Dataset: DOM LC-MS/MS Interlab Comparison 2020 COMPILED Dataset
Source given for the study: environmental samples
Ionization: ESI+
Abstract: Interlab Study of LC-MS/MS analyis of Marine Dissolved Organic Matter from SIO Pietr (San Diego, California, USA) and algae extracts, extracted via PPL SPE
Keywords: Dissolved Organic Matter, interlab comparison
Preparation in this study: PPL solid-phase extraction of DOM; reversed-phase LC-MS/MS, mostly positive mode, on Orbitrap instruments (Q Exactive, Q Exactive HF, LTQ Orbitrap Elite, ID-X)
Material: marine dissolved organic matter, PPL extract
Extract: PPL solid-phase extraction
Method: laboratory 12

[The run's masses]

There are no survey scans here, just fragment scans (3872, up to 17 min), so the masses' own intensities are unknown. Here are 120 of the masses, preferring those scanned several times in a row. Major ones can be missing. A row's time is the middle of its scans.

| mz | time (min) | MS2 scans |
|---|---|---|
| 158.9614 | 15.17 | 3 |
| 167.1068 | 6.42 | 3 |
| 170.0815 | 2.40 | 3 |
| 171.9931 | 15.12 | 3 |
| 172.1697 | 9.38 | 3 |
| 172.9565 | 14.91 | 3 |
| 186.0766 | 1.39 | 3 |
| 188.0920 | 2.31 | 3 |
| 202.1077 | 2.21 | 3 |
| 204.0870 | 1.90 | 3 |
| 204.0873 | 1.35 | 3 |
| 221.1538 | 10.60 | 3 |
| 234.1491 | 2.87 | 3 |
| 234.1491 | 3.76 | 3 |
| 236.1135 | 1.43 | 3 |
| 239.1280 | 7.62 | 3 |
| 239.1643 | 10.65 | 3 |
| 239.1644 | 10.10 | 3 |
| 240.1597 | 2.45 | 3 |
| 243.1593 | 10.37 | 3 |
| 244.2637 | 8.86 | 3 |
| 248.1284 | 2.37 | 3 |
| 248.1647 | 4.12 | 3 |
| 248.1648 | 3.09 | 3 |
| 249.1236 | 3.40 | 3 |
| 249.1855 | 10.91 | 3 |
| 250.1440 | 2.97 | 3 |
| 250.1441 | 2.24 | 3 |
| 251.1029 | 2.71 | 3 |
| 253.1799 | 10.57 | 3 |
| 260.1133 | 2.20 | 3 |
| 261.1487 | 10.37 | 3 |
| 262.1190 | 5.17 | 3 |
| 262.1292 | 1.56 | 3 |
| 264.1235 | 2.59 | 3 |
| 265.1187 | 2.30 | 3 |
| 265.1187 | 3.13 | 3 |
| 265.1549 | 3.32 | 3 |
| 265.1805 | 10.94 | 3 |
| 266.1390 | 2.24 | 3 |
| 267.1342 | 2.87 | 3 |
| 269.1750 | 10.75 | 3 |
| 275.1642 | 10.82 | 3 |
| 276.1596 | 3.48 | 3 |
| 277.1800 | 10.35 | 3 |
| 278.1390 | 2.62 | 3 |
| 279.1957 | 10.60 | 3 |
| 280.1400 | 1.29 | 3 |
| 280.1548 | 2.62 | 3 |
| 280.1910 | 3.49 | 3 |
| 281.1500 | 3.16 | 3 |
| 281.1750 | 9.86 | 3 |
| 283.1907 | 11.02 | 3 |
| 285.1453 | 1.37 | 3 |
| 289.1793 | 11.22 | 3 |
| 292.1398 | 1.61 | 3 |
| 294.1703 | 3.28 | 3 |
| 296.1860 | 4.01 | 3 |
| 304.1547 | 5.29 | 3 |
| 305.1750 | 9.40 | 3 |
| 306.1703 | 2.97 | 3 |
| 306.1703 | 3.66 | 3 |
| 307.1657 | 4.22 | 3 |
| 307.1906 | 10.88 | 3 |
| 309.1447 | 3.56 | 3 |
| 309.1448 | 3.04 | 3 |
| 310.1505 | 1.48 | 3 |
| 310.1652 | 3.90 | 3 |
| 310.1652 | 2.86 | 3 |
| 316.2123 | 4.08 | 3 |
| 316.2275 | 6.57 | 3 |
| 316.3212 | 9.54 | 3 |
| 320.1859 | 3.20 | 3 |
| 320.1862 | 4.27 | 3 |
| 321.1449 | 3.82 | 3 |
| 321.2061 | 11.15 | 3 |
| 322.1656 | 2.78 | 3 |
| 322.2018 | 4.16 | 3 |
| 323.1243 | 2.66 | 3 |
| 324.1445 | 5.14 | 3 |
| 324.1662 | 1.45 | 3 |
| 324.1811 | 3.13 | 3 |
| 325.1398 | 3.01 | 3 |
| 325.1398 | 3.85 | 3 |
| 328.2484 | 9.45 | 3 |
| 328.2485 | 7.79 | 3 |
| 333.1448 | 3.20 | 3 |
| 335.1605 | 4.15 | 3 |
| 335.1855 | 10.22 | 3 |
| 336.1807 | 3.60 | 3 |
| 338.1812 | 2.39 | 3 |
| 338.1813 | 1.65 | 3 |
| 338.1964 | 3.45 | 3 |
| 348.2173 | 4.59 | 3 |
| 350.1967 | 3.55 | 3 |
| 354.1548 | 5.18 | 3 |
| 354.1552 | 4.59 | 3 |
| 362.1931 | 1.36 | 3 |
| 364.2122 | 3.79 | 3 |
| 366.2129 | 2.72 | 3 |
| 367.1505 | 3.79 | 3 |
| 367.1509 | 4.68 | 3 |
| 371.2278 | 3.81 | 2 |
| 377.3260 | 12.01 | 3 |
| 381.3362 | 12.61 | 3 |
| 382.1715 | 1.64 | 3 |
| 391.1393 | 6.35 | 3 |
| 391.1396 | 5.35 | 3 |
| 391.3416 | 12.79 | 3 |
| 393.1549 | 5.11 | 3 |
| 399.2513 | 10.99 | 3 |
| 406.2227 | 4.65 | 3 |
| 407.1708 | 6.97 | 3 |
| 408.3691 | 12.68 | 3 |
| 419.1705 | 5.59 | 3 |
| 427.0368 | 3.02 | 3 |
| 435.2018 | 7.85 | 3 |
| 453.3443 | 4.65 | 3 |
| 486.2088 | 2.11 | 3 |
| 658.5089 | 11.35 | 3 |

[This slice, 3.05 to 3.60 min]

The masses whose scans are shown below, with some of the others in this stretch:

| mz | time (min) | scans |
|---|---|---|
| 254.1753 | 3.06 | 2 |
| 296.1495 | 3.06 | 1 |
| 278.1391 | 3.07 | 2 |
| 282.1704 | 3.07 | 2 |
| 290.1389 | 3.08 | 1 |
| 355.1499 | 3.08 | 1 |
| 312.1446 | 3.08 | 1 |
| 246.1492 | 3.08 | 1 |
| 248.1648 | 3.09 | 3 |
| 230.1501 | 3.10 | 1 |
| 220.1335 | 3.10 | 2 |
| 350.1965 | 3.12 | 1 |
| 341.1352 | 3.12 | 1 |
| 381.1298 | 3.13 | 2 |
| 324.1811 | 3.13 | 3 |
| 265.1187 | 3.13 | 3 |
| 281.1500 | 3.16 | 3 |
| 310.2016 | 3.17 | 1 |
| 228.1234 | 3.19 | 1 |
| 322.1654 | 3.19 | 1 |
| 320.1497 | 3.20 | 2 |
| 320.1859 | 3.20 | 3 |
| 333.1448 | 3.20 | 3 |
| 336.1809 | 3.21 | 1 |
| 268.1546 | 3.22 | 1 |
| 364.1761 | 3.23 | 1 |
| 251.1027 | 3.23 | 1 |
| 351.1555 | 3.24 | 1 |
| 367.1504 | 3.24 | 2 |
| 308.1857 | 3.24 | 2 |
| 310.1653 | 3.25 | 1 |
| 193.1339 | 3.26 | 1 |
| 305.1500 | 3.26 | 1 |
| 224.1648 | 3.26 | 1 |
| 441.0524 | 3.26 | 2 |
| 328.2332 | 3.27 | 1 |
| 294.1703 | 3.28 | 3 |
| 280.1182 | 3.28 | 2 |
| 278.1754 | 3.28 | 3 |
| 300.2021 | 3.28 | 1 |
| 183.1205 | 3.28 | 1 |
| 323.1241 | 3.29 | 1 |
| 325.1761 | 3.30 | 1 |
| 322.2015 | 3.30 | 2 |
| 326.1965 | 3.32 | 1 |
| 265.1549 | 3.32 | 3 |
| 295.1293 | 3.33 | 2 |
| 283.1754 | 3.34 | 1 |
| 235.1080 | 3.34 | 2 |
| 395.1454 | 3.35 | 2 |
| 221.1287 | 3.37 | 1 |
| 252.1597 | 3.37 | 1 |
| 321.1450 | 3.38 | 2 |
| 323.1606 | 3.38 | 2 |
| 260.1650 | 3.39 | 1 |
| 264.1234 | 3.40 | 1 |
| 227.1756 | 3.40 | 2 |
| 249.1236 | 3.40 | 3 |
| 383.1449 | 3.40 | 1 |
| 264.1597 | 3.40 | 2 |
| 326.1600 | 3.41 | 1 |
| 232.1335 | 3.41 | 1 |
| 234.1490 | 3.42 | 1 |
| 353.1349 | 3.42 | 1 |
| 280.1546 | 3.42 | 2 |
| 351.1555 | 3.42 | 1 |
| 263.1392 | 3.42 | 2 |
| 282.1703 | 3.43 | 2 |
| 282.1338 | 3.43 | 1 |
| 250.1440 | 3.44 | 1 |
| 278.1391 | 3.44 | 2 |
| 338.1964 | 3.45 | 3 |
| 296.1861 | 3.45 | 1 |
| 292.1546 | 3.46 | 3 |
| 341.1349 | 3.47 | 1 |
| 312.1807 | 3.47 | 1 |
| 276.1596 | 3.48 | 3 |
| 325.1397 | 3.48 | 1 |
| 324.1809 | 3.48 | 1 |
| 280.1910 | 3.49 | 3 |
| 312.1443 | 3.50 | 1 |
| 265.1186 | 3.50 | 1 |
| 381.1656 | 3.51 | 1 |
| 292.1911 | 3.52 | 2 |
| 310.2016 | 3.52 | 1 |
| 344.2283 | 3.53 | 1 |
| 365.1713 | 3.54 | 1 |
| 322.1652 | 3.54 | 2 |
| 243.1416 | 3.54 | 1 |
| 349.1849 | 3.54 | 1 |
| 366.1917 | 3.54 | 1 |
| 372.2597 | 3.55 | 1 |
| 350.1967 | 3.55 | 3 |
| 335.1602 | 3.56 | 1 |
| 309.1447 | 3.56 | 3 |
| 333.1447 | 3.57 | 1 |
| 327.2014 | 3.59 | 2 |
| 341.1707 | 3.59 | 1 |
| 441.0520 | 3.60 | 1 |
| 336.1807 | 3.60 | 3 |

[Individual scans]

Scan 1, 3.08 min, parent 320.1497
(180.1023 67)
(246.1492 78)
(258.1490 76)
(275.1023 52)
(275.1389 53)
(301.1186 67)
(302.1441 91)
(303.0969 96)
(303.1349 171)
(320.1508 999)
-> Best ion formula, uncertain: C17H22NO5+.
Fragment ions: 180.1023 C10H14NO2+ | 246.1492 C15H20NO2+ loss of C2H2O3 | 258.1490 C16H20NO2+ loss of CH2O3 | 320.1508 C17H22NO5+ precursor

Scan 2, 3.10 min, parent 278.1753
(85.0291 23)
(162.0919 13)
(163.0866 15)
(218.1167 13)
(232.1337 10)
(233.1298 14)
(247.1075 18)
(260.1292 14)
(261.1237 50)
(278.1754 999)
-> Best ion formula, uncertain: C16H24NO3+.

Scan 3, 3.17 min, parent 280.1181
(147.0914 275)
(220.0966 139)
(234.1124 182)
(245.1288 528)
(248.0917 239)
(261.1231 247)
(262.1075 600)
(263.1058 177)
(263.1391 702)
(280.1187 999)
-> Ion C14H18NO5+, likely [M+H]+ of C14H17NO5; structure open.

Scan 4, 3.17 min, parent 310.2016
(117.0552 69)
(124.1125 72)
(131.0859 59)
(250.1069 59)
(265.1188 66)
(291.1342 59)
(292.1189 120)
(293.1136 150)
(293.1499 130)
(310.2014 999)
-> Low-mass fragments fit 131.0859 C10H11+, 124.1125 C8H14N+, 117.0552 C5H9O3+.

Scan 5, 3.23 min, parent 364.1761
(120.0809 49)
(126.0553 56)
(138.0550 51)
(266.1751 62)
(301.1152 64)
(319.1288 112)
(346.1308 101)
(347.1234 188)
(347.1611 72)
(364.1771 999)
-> Low-mass fragments fit 120.0809 C8H10N+. Commonly read as 120.0809 (phenylalanine immonium), though other structures fit.

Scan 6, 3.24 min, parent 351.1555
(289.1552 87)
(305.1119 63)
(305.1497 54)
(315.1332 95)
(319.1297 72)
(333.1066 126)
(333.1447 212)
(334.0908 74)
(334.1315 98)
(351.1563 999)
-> Ion C17H23N2O6+, likely [M+H]+ of C17H22N2O6; structure open.
Fragment ions: 289.1552 C16H21N2O3+ loss of CH2O3 | 305.1497 C16H21N2O4+ loss of CH2O2 | 319.1297 C16H19N2O5+ loss of CH4O | 333.1447 C17H21N2O5+ loss of H2O | 334.1315 C17H20NO6+ loss of NH3 | 351.1563 C17H23N2O6+ precursor

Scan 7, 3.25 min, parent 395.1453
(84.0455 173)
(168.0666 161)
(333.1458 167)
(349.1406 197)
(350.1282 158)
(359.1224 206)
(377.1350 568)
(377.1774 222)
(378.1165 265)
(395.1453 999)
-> Best ion formula, uncertain: C18H23N2O8+.
Fragment ions: 84.0455 C4H6NO+ | 168.0666 C8H10NO3+ | 333.1458 C17H21N2O5+ loss of CH2O3 | 349.1406 C17H21N2O6+ loss of CH2O2 | 377.1350 C18H21N2O7+ loss of H2O | 395.1453 C18H23N2O8+ precursor

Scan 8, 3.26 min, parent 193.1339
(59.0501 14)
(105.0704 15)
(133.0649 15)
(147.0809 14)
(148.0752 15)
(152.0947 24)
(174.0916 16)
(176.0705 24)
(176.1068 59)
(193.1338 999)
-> Ion C11H17N2O+, likely [M+H]+ of C11H16N2O; structure open.
Fragment ions: 59.0501 C3H7O+ | 105.0704 C8H9+ loss of C3H8N2O | 133.0649 C9H9O+ loss of C2H8N2 | 147.0809 C10H11O+ loss of CH6N2 | 152.0947 C8H12N2O+• | 176.1068 C11H14NO+ loss of NH3 | 193.1338 C11H17N2O+ precursor

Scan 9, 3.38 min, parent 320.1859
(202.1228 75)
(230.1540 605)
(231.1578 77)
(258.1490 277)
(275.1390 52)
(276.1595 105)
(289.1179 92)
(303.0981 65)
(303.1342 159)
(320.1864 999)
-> Best ion formula, uncertain: C18H26NO4+.
Fragment ions: 202.1228 C13H16NO+ | 230.1540 C15H20NO+ loss of C3H6O3 | 258.1490 C16H20NO2+ loss of C2H6O2 | 276.1595 C16H22NO3+ loss of C2H4O | 320.1864 C18H26NO4+ precursor

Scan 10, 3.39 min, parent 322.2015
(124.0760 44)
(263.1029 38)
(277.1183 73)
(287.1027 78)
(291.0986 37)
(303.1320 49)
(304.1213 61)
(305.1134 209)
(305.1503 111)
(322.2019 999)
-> Best ion formula, uncertain: C18H28NO4+.

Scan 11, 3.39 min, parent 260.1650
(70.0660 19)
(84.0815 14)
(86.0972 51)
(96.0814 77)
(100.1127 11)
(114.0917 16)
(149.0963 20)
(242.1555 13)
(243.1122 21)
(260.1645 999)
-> The ion is C16H22NO2+.
Fragment ions: 70.0660 C4H8N+ | 84.0815 C5H10N+ | 86.0972 C5H12N+ | 96.0814 C6H10N+ | 100.1127 C6H14N+ | 114.0917 C6H12NO+ | 149.0963 C10H13O+ | 242.1555 C16H20NO+ loss of H2O | 260.1645 C16H22NO2+ precursor

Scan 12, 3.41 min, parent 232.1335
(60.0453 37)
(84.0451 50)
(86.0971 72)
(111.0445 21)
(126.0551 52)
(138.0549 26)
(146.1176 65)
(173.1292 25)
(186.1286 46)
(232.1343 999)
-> The ion is C14H18NO2+.
Fragment ions: 60.0453 C2H6NO+ | 84.0451 C4H6NO+ | 86.0971 C5H12N+ | 111.0445 C6H7O2+ | 126.0551 C6H8NO2+ | 138.0549 C7H8NO2+ loss of C7H10 | 186.1286 C13H16N+ loss of CH2O2 | 232.1343 C14H18NO2+ precursor

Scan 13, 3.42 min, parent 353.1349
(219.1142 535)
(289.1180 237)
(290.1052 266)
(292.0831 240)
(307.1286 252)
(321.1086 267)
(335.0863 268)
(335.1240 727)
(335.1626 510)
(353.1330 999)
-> The ion is C16H21N2O7+.
Fragment ions: 219.1142 C12H15N2O2+ | 289.1180 C15H17N2O4+ loss of CH2O2 + H2O | 292.0831 C14H14NO6+ loss of C2H7NO | 307.1286 C15H19N2O5+ loss of CH2O2 | 321.1086 C15H17N2O6+ loss of CH4O | 335.1240 C16H19N2O6+ loss of H2O | 353.1330 C16H21N2O7+ precursor

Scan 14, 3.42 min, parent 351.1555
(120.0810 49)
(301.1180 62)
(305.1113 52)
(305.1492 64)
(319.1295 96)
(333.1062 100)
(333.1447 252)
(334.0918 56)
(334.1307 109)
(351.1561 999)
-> Ion C17H23N2O6+, likely [M+H]+ of C17H22N2O6; structure open.
Fragment ions: 120.0810 C8H10N+ | 301.1180 C16H17N2O4+ | 305.1492 C16H21N2O4+ loss of CH2O2 | 319.1295 C16H19N2O5+ loss of CH4O | 333.1447 C17H21N2O5+ loss of H2O | 334.1307 C17H20NO6+ loss of NH3 | 351.1561 C17H23N2O6+ precursor

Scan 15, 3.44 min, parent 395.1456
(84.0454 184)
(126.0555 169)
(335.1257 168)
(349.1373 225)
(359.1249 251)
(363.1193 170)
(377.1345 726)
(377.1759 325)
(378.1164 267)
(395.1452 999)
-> Ion C18H23N2O8+, likely [M+H]+ of C18H22N2O8; structure open.
Fragment ions: 84.0454 C4H6NO+ | 126.0555 C6H8NO2+ | 335.1257 C16H19N2O6+ loss of C2H4O2 | 359.1249 C18H19N2O6+ loss of 2 H2O | 363.1193 C17H19N2O7+ loss of CH4O | 377.1345 C18H21N2O7+ loss of H2O | 395.1452 C18H23N2O8+ precursor

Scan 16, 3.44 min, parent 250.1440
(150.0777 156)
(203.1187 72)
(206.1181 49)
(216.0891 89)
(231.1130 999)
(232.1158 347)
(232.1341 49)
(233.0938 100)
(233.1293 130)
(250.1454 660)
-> Best ion formula, uncertain: C14H20NO3+.

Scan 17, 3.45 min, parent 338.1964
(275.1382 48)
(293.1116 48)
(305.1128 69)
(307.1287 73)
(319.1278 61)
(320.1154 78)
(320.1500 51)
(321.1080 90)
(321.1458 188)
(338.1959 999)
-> Best ion formula, uncertain: C18H28NO5+. A better scan would help confirm this.

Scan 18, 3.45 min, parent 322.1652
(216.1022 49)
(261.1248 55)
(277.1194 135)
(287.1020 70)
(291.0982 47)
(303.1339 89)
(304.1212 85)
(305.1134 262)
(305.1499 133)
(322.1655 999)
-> Best ion formula, uncertain: C17H24NO5+. A better scan would help confirm this.

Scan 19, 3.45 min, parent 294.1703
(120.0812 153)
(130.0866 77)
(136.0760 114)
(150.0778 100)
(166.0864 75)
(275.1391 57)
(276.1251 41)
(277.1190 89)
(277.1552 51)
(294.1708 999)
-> Best ion formula, uncertain: C16H24NO4+.
Fragment ions: 120.0812 C8H10N+ | 130.0866 C6H12NO2+ | 136.0760 C8H10NO+ | 166.0864 C9H12NO2+ | 294.1708 C16H24NO4+ precursor

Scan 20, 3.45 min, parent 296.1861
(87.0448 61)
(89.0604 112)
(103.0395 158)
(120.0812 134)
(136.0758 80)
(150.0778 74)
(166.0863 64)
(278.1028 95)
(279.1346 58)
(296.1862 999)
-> Best ion formula, uncertain: C16H26NO4+.
Fragment ions: 87.0448 C4H7O2+ | 103.0395 C4H7O3+ | 120.0812 C8H10N+ | 136.0758 C8H10NO+ | 166.0863 C9H12NO2+ | 296.1862 C16H26NO4+ precursor

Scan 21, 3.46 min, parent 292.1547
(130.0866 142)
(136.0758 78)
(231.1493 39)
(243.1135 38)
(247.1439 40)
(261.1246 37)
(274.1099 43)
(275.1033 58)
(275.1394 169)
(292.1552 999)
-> Best ion formula, uncertain: C16H22NO4+.
Fragment ions: 130.0866 C6H12NO2+ | 136.0758 C8H10NO+ | 292.1552 C16H22NO4+ precursor

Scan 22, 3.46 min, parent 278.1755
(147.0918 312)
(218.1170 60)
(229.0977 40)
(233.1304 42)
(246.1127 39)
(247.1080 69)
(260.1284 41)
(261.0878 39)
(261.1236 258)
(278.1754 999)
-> Best ion formula, uncertain: C16H24NO3+.

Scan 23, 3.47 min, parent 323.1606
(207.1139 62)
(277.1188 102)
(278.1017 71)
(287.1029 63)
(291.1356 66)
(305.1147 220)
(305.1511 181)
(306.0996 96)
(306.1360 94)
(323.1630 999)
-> Best ion formula, uncertain: C16H23N2O5+. A better scan would help confirm this.
Fragment ions: 207.1139 C11H15N2O2+ | 277.1188 C14H17N2O4+ loss of C2H6O | 291.1356 C15H19N2O4+ loss of CH4O | 305.1511 C16H21N2O4+ loss of H2O | 306.1360 C16H20NO5+ loss of NH3 | 323.1630 C16H23N2O5+ precursor

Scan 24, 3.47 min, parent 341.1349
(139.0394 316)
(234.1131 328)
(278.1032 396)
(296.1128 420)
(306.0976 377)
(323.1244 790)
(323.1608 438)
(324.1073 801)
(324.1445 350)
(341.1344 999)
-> The ion is C15H21N2O7+.
Fragment ions: 139.0394 C7H7O3+ | 234.1131 C13H16NO3+ | 278.1032 C14H16NO5+ loss of CH5NO2 | 296.1128 C14H18NO6+ loss of CH3NO | 306.0976 C15H16NO6+ loss of H2O + NH3 | 323.1244 C15H19N2O6+ loss of H2O | 324.1073 C15H18NO7+ loss of NH3 | 341.1344 C15H21N2O7+ precursor

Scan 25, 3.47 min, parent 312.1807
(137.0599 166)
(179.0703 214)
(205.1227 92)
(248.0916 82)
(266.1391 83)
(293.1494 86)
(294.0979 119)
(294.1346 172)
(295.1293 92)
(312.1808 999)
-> Best ion formula, uncertain: C16H26NO5+.
Fragment ions: 137.0599 C8H9O2+ | 179.0703 C10H11O3+ | 205.1227 C13H17O2+ | 266.1391 C14H20NO4+ loss of C2H6O | 312.1808 C16H26NO5+ precursor

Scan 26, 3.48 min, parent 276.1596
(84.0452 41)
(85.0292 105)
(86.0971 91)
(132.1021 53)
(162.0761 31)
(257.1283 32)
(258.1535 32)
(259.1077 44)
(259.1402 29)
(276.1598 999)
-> Ion C16H22NO3+, likely [M+H]+ of C16H21NO3; structure open.
Fragment ions: 84.0452 C4H6NO+ | 85.0292 C4H5O2+ | 86.0971 C5H12N+ | 132.1021 C6H14NO2+ | 276.1598 C16H22NO3+ precursor

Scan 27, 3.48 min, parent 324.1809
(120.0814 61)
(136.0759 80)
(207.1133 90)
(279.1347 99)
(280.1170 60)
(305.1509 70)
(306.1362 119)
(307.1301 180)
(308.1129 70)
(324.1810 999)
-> Best ion formula, uncertain: C17H26NO5+. Another ion of the same compound would help confirm this.

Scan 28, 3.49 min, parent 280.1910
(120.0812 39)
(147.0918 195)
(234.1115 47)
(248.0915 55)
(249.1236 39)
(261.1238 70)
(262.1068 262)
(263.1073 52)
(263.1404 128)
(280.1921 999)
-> Best ion formula, uncertain: C16H26NO3+. A better scan would help confirm this.

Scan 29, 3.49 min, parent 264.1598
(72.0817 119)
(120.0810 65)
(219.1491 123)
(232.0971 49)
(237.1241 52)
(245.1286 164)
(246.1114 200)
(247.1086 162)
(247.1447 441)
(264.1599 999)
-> Ion C15H22NO3+, likely [M+H]+ of C15H21NO3; structure open.

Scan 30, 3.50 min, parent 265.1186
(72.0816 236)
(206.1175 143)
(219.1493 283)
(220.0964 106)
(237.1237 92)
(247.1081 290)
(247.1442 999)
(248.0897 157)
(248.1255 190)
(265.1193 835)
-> The ion is C13H17N2O4+.

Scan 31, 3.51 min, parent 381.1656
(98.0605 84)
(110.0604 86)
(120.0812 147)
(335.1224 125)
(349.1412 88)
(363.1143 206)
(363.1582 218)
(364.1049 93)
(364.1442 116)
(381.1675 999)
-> Ion C18H25N2O7+, likely [M+H]+ of C18H24N2O7; structure open. A better scan would help confirm this.
Fragment ions: 98.0605 C5H8NO+ | 110.0604 C6H8NO+ | 120.0812 C8H10N+ | 349.1412 C17H21N2O6+ loss of CH4O | 363.1582 C18H23N2O6+ loss of H2O | 381.1675 C18H25N2O7+ precursor

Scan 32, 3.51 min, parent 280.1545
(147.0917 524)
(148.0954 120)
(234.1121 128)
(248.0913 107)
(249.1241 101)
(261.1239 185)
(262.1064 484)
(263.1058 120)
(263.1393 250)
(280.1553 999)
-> Best ion formula, uncertain: C15H22NO4+.

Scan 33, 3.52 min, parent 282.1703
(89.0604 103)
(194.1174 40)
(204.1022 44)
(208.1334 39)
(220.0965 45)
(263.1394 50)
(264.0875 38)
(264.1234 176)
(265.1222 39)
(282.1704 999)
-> Ion C15H24NO4+, likely [M+H]+ of C15H23NO4; structure open.

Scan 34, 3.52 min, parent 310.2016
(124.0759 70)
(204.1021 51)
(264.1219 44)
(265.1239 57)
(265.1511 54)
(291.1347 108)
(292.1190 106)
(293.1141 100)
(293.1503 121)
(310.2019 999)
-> Best ion formula, uncertain: C17H28NO4+. A better scan would help confirm this.

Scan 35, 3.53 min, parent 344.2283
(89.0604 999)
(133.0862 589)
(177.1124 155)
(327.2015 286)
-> heptaethylene glycol, OCCOCCOCCOCCOCCOCCOCCO; C14H30O8, [M+NH4]+. No standard was run.
Fragment ions: 89.0604 C4H9O2+ (piece *CCOCCO) | 177.1124 C8H17O4+ (piece *CCOCCOCCOCCO) | 327.2015 C14H31O8+ loss of NH3
Ranked candidates for C14H30O8 [M+NH4]+: heptaethylene glycol, OCCOCCOCCOCCOCCOCCOCCO (0.96) | none of these (0.04)

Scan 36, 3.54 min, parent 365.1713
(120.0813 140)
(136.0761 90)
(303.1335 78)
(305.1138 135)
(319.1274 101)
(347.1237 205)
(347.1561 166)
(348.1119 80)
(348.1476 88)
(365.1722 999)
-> The ion is C18H25N2O6+. A better scan would help confirm this.
Fragment ions: 120.0813 C8H10N+ | 136.0761 C8H10NO+ | 303.1335 C16H19N2O4+ loss of C2H6O2 | 305.1138 C15H17N2O5+ loss of C3H8O | 365.1722 C18H25N2O6+ precursor

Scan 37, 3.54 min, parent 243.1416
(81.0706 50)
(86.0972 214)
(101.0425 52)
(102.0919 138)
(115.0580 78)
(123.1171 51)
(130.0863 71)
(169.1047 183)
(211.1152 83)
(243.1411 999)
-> Neutral losses: CH4O to 211.1152. Low-mass fragments fit 123.1171 C9H15+, 102.0919 C5H12NO+, 86.0972 C5H12N+, 81.0706 C6H9+. Commonly read as 86.0972 (leucine or isoleucine immonium), though other structures fit.

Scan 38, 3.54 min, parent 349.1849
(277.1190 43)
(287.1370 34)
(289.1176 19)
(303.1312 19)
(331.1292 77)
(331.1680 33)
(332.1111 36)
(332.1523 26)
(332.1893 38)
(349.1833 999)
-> Comes out with scan 35, and the two masses fit one molecule, C14H30O8, as [M+NH4]+ there and [M+Na]+ here. Going by this scan only: No annotation.

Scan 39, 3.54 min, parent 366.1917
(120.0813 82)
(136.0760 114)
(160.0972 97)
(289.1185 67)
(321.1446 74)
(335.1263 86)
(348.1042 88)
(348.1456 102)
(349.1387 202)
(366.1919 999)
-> Low-mass fragments fit 120.0813 C8H10N+. Commonly read as 120.0813 (phenylalanine immonium), though other structures fit.

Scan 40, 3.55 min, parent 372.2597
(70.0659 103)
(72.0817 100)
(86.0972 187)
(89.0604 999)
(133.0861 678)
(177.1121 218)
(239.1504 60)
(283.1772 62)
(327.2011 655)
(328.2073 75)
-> Ion C16H38NO8+, likely [M+NH4]+ of C16H34O8; structure open.
Fragment ions: 89.0604 C4H9O2+ | 177.1121 C8H17O4+ | 239.1504 C10H23O6+ | 283.1772 C12H27O7+ loss of C4H11NO | 327.2011 C14H31O8+ loss of C2H7N

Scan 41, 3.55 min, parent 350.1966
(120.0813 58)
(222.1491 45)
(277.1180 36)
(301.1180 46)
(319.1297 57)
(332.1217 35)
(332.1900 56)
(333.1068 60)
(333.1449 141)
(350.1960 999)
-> Low-mass fragments fit 120.0813 C8H10N+. Commonly read as 120.0813 (phenylalanine immonium), though other structures fit.

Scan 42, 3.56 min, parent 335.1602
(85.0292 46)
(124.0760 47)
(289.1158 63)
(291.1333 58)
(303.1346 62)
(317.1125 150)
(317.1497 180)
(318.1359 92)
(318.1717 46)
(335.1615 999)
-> Best ion formula, uncertain: C17H23N2O5+.
Fragment ions: 85.0292 C4H5O2+ | 124.0760 C7H10NO+ | 303.1346 C16H19N2O4+ loss of CH4O | 317.1497 C17H21N2O4+ loss of H2O | 318.1359 C17H20NO5+ loss of NH3 | 335.1615 C17H23N2O5+ precursor

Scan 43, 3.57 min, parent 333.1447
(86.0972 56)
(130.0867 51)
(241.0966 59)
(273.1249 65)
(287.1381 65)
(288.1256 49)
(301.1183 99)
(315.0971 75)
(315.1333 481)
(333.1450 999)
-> Best ion formula, uncertain: C17H21N2O5+. A better scan would help confirm this.

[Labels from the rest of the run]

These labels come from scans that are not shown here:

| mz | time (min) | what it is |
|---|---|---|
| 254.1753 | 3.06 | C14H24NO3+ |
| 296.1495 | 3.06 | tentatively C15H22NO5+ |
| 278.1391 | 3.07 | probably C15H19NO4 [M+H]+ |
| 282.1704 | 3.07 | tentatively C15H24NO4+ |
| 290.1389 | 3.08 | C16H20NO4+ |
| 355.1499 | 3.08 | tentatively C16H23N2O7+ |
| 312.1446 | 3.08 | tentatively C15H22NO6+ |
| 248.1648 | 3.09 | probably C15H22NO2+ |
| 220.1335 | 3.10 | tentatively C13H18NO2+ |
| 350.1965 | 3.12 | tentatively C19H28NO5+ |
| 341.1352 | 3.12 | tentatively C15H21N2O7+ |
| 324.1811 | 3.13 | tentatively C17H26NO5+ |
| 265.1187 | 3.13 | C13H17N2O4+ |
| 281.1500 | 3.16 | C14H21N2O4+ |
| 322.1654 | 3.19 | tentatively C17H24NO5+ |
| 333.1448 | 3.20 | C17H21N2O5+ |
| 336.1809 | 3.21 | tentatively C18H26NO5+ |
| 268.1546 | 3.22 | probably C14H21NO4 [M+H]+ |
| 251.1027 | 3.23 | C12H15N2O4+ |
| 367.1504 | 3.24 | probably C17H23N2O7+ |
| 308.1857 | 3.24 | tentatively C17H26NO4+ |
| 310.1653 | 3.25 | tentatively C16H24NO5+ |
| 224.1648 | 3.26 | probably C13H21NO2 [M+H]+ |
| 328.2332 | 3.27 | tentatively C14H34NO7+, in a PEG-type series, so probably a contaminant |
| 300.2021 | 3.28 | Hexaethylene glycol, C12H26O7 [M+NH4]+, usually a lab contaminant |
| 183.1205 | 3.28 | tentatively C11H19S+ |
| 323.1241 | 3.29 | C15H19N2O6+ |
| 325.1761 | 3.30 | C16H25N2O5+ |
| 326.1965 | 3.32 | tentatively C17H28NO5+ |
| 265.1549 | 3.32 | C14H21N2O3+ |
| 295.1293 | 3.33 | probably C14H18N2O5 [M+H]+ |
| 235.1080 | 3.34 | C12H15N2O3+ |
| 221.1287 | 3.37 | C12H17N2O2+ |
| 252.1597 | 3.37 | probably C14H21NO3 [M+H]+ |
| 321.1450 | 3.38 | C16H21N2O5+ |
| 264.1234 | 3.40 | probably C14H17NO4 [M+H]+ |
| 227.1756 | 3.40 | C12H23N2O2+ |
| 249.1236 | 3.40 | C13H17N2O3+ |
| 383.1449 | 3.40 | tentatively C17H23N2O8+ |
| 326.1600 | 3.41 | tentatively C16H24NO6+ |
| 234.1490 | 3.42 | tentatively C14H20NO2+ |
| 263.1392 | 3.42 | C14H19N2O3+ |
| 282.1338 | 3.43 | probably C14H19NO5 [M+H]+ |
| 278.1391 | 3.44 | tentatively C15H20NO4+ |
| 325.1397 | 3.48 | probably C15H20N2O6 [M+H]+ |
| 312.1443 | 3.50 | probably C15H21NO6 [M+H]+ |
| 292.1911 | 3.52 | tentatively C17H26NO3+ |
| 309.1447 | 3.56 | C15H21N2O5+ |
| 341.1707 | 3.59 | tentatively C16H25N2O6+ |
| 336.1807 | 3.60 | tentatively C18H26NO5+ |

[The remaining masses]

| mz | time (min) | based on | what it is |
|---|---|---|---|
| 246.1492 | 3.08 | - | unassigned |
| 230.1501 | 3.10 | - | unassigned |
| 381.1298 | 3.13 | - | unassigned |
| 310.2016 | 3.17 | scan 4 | unassigned |
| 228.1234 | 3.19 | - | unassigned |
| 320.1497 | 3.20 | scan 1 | tentatively C17H22NO5+ |
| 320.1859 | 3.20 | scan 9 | tentatively C18H26NO4+ |
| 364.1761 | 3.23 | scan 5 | unassigned |
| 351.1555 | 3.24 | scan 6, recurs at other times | probably C17H22N2O6 [M+H]+ (perhaps background, or a peak's tail) |
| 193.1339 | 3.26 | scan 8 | probably C11H16N2O [M+H]+ |
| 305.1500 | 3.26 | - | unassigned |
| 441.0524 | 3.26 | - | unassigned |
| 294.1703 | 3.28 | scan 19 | tentatively C16H24NO4+ |
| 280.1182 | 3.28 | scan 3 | probably C14H17NO5 [M+H]+ |
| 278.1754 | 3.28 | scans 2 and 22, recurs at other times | tentatively C16H24NO3+ (perhaps background, or a peak's tail) |
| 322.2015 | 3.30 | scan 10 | tentatively C18H28NO4+ |
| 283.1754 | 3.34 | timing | probably [M+H]+ of the molecule that gives 300.2021 (Hexaethylene glycol), usually a lab contaminant |
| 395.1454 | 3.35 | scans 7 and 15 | probably C18H22N2O8 [M+H]+ |
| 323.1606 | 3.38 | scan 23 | tentatively C16H23N2O5+ |
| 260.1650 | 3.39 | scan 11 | C16H22NO2+ |
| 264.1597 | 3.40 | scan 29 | probably C15H21NO3 [M+H]+ |
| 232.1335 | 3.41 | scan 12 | C14H18NO2+ |
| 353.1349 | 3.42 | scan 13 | C16H21N2O7+ |
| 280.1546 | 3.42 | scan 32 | tentatively C15H22NO4+ |
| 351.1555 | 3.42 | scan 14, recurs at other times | probably C17H22N2O6 [M+H]+ (perhaps background, or a peak's tail) |
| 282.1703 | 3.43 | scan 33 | probably C15H23NO4 [M+H]+ |
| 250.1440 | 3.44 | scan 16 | tentatively C14H20NO3+ |
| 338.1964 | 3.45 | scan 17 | tentatively C18H28NO5+ |
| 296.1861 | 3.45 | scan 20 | tentatively C16H26NO4+ |
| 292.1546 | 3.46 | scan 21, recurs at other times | tentatively C16H22NO4+ (perhaps background, or a peak's tail) |
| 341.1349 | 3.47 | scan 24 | C15H21N2O7+ |
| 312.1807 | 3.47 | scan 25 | tentatively C16H26NO5+ |
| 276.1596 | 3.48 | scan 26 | probably C16H21NO3 [M+H]+ |
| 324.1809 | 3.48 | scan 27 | tentatively C17H26NO5+ |
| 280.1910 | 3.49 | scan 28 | tentatively C16H26NO3+ |
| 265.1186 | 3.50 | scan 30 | probably C13H17N2O4+ |
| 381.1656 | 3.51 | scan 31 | probably C18H24N2O7 [M+H]+ |
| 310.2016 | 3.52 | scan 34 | tentatively C17H28NO4+ |
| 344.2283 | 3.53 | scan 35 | heptaethylene glycol, C14H30O8 [M+NH4]+, usually a lab contaminant |
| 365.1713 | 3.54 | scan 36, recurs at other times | probably C18H25N2O6+ (perhaps background, or a peak's tail) |
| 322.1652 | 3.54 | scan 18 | tentatively C17H24NO5+ |
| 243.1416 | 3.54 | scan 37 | unassigned |
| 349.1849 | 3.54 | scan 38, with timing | probably [M+Na]+ of the molecule that gives 344.2283 (heptaethylene glycol), usually a lab contaminant |
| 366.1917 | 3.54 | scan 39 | unassigned |
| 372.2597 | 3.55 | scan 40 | probably C16H34O8 [M+NH4]+, in a PEG-type series, so probably a contaminant |
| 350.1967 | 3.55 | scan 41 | unassigned |
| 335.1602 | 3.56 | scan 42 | tentatively C17H23N2O5+ |
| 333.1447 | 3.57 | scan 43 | tentatively C17H21N2O5+ |
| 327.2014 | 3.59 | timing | probably [M+H]+ of the molecule that gives 344.2283 (heptaethylene glycol), usually a lab contaminant |
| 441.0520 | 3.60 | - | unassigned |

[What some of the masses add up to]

- At 3.28 min, 2 masses probably come from one molecule, Hexaethylene glycol (C12H26O7), usually a lab contaminant: 300.2021 [M+NH4]+ and 283.1754 [M+H]+.
- At 3.53 min, 3 masses probably come from one molecule, heptaethylene glycol (C14H30O8), usually a lab contaminant: 344.2283 [M+NH4]+, 327.2014 [M+H]+ and 349.1849 [M+Na]+.